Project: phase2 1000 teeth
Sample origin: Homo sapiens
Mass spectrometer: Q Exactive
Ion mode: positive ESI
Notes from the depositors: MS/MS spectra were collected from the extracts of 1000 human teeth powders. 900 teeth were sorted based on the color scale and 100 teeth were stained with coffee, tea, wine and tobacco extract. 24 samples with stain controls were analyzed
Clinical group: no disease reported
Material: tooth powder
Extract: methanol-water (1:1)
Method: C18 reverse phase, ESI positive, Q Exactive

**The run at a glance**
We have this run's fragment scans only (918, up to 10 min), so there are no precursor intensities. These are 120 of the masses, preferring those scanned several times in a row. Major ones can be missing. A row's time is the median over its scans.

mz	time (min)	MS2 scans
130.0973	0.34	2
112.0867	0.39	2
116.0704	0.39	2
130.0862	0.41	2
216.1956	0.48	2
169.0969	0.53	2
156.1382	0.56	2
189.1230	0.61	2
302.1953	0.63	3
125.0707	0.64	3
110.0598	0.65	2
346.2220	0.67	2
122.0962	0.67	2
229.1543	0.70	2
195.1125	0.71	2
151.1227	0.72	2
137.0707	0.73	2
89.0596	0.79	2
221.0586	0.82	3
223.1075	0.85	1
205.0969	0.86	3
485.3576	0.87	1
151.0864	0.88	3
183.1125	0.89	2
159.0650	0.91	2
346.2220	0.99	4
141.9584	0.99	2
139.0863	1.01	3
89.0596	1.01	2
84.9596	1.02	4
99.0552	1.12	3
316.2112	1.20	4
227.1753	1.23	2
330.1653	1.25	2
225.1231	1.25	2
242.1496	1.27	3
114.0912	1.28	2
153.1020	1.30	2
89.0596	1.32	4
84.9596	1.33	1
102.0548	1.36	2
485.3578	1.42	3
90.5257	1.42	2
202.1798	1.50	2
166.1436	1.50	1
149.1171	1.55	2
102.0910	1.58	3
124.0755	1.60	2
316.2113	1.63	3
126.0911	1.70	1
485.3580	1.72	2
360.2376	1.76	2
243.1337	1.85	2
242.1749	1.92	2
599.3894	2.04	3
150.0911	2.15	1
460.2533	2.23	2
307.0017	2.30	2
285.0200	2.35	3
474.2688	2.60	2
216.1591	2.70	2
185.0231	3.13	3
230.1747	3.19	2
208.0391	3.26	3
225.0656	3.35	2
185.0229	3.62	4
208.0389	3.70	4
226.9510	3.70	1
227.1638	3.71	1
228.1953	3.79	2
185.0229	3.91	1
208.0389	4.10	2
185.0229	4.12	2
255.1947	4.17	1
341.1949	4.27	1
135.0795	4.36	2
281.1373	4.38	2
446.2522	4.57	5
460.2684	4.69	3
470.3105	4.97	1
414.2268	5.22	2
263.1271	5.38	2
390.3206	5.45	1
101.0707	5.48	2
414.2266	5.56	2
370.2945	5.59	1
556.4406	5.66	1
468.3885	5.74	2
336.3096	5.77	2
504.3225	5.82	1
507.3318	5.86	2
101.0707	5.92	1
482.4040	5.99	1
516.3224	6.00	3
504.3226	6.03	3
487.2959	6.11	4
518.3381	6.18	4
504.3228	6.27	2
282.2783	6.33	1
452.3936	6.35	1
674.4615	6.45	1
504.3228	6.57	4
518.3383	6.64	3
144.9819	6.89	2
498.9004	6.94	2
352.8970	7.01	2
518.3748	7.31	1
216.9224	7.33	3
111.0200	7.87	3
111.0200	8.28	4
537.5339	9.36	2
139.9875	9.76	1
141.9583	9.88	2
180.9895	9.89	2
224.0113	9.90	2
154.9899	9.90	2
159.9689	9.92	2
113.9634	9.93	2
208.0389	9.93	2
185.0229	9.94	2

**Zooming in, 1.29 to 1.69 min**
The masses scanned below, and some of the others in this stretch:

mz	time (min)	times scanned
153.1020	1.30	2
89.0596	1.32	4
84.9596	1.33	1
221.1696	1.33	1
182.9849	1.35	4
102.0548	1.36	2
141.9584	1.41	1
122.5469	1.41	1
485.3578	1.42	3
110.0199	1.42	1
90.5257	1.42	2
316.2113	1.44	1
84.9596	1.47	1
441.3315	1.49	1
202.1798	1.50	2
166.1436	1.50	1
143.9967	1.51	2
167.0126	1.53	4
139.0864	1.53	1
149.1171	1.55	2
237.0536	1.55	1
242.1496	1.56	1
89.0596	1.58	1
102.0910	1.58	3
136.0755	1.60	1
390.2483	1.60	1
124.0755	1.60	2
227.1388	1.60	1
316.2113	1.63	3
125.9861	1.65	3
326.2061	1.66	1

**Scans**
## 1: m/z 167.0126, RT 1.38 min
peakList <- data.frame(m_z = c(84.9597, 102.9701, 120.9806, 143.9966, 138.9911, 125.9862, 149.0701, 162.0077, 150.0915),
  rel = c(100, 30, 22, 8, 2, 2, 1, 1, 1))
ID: Likely inorganic or metal-containing ion. (p = 0.80)

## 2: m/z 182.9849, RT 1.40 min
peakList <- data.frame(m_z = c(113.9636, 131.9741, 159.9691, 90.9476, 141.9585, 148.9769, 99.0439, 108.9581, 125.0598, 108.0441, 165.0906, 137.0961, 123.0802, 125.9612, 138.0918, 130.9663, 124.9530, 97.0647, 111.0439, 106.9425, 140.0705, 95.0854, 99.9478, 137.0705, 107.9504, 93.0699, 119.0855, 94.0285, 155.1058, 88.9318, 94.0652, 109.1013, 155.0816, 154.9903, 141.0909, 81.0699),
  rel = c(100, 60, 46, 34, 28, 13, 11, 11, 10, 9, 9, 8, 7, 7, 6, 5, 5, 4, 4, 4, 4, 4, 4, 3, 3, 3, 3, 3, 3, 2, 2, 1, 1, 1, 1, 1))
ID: Reads as iron adduct ion (FeC5H7N2O2+). (p = 0.91)

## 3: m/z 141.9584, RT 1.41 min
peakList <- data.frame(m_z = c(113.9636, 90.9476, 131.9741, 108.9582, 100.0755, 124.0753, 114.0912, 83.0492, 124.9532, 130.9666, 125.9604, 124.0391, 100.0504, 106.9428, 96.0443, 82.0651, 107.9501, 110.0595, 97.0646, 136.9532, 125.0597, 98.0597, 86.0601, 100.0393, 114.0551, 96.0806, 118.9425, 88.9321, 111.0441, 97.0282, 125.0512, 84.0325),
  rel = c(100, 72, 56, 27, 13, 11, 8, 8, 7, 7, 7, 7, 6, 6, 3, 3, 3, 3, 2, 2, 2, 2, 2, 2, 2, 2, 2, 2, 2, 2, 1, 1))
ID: Reads as iron adduct ion (FeC3H4NO2+). (p = 0.97)

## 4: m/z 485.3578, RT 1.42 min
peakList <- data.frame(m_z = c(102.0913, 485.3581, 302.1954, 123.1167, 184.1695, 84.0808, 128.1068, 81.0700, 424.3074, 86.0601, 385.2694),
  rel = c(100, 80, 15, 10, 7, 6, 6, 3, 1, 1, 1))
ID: [M+H]+ of C26H48N2O6, probably CC1(C)CC(OC(=O)CCC(=O)OC2CC(C)(C)N(CCO)C(C)(C)C2)CC(C)(C)N1CCO. (p = 0.72). Class: Piperidines.
Chance of each structure for C26H48N2O6 [M+H]+: 72% CC1(C)CC(OC(=O)CCC(=O)OC2CC(C)(C)N(CCO)C(C)(C)C2)CC(C)(C)N1CCO; 4% CCON1C(C)(C)CC(OC(=O)CCC(=O)OC2CC(C)(C)N(OCC)C(C)(C)C2)CC1(C)C; 24% not listed
Peak assignments: 84.0808 C5H10N+ tetrahydropyridinium (piperidine type); 102.0913 C5H12NO+; 123.1167 C9H15+; 128.1068 C7H14NO+; 184.1695 C11H22NO+; 302.1954 C15H28NO5+ loss of C11H21NO; 485.3581 C26H49N2O6+ precursor

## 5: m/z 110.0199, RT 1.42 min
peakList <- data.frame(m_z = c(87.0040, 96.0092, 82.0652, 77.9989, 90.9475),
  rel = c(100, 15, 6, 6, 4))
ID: Likely inorganic or metal-containing ion. (p = 0.92)

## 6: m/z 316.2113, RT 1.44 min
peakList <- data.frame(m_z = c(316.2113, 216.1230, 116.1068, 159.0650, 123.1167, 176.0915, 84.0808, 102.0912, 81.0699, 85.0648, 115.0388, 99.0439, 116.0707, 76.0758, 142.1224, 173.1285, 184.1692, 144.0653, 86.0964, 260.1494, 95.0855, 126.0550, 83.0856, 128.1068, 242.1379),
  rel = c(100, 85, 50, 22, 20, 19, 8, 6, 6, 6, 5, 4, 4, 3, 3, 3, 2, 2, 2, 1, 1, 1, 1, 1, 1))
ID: [M+H]+ of C16H29NO5; best candidate, uncertain: COC(=O)CCC(=O)OCCN1C(C)(C)CC(O)CC1(C)C. (p = 0.67).
Chance of each structure for C16H29NO5 [M+H]+: 67% COC(=O)CCC(=O)OCCN1C(C)(C)CC(O)CC1(C)C; 7% C=C(CC(=O)OC)OOCCN1C(C)(C)CC(O)CC1(C)C; 3% COC(=O)CCC(=O)OCCN1C(C)(C)CCC(O)C1(C)C; 23% not listed
Peak assignments: 76.0758 C3H10NO+; 81.0699 C6H9+; 84.0808 C5H10N+; 85.0648 C5H9O+; 99.0439 C5H7O2+; 102.0912 C5H12NO+; 115.0388 C5H7O3+; 116.0707 C5H10NO2+; 116.1068 C6H14NO+; 123.1167 C9H15+ loss of C7H15NO5; 159.0650 C7H11O4+ loss of C9H19NO; 176.0915 C7H14NO4+ loss of C9H16O; 216.1230 C10H18NO4+ loss of C6H12O; 316.2113 C16H30NO5+ precursor

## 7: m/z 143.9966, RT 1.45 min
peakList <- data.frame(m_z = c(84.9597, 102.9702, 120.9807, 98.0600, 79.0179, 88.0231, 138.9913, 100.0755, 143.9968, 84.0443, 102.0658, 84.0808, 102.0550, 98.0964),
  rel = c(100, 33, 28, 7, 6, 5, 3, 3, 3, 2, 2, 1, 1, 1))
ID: Reads as calcium adduct ion (CaC3H6NO3+). (p = 0.58)

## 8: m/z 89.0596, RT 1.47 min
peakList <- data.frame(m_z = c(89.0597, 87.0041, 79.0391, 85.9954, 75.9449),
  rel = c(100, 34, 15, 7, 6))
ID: Ion formula C4H9O2+; adduct and structure open. This scan alone may not settle the call.

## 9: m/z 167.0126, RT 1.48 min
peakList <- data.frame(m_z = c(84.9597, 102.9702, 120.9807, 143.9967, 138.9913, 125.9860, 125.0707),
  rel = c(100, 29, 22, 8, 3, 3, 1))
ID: Likely inorganic or metal-containing ion. (p = 0.80)

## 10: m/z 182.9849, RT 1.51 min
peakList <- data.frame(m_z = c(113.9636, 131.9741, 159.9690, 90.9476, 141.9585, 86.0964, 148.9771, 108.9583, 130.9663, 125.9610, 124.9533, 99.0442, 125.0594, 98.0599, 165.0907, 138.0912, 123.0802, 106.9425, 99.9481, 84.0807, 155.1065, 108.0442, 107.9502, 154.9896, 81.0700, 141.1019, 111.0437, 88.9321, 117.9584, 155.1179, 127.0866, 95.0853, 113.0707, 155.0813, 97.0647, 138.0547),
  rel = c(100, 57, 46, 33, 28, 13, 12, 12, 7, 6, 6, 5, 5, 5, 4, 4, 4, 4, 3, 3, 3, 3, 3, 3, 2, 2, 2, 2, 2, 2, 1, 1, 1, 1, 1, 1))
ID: Reads as iron adduct ion (FeC5H7N2O2+). (p = 0.91)

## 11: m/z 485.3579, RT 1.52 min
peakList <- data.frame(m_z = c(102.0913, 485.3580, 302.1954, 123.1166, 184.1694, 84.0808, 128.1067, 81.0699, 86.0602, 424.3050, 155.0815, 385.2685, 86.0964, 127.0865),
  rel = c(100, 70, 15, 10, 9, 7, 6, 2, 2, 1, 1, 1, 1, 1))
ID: [M+H]+ of C26H48N2O6, probably CC1(C)CC(OC(=O)CCC(=O)OC2CC(C)(C)N(CCO)C(C)(C)C2)CC(C)(C)N1CCO. (p = 0.72). Class: Piperidines.
Chance of each structure for C26H48N2O6 [M+H]+: 72% CC1(C)CC(OC(=O)CCC(=O)OC2CC(C)(C)N(CCO)C(C)(C)C2)CC(C)(C)N1CCO; 4% CCON1C(C)(C)CC(OC(=O)CCC(=O)OC2CC(C)(C)N(OCC)C(C)(C)C2)CC1(C)C; 24% not listed
Peak assignments: 84.0808 C5H10N+ tetrahydropyridinium (piperidine type); 102.0913 C5H12NO+; 123.1166 C9H15+; 128.1067 C7H14NO+; 184.1694 C11H22NO+; 302.1954 C15H28NO5+ loss of C11H21NO; 485.3580 C26H49N2O6+ precursor

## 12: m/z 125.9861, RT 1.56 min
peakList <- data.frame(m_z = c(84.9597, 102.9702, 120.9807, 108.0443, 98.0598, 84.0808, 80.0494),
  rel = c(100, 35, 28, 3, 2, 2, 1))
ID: Reads as calcium adduct ion (CaC3H4NO2+). (p = 0.65)

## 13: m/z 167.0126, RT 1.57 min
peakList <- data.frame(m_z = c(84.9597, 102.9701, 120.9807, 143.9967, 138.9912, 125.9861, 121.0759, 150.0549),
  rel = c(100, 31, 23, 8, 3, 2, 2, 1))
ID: Likely inorganic or metal-containing ion. (p = 0.80)

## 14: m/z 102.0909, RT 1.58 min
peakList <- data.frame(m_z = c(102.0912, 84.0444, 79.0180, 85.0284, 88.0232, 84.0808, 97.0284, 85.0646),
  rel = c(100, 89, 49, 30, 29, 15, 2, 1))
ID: Ion formula C5H12NO+; adduct and structure open. May be an in-source fragment.

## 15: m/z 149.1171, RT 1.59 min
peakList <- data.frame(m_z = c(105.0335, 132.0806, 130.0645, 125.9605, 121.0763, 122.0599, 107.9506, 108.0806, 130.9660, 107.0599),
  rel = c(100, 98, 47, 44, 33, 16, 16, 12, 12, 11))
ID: Ion formula C7H17O3+; adduct and structure open. This scan alone may not settle the call.

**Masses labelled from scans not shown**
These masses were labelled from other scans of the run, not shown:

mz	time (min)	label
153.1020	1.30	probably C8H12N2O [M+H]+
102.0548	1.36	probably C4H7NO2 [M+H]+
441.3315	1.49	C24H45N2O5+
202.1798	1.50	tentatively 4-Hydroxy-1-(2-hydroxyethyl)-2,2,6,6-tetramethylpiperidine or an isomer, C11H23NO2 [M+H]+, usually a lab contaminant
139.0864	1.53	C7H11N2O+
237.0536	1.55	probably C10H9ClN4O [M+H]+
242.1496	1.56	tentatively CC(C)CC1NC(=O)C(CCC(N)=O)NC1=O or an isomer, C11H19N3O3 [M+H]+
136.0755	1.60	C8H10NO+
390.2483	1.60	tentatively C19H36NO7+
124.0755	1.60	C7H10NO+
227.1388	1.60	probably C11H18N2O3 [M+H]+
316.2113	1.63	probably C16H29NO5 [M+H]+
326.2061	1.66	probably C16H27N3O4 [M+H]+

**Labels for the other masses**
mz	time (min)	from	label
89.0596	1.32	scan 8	probably C4H9O2+
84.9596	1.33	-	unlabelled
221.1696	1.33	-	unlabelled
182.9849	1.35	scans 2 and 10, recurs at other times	probably an iron adduct ion (perhaps background, or a peak's tail)
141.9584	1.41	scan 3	probably an iron adduct ion
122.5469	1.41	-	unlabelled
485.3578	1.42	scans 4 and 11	likely CC1(C)CC(OC(=O)CCC(=O)OC2CC(C)(C)N(CCO)C(C)(C)C2)CC(C)(C)N1CCO, C26H48N2O6 [M+H]+, usually a lab contaminant
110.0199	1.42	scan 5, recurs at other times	probably an inorganic or metal-containing ion (perhaps background, or a peak's tail)
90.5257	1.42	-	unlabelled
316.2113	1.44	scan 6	tentatively COC(=O)CCC(=O)OCCN1C(C)(C)CC(O)CC1(C)C, C16H29NO5 [M+H]+, usually a lab contaminant
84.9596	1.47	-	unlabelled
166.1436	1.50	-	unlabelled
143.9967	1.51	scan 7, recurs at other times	probably a calcium adduct ion (perhaps background, or a peak's tail)
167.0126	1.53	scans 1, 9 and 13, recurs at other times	probably an inorganic or metal-containing ion (perhaps background, or a peak's tail)
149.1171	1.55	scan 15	probably C7H17O3+
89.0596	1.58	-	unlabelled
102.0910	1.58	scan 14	probably C5H12NO+
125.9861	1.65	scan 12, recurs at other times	probably a calcium adduct ion (perhaps background, or a peak's tail)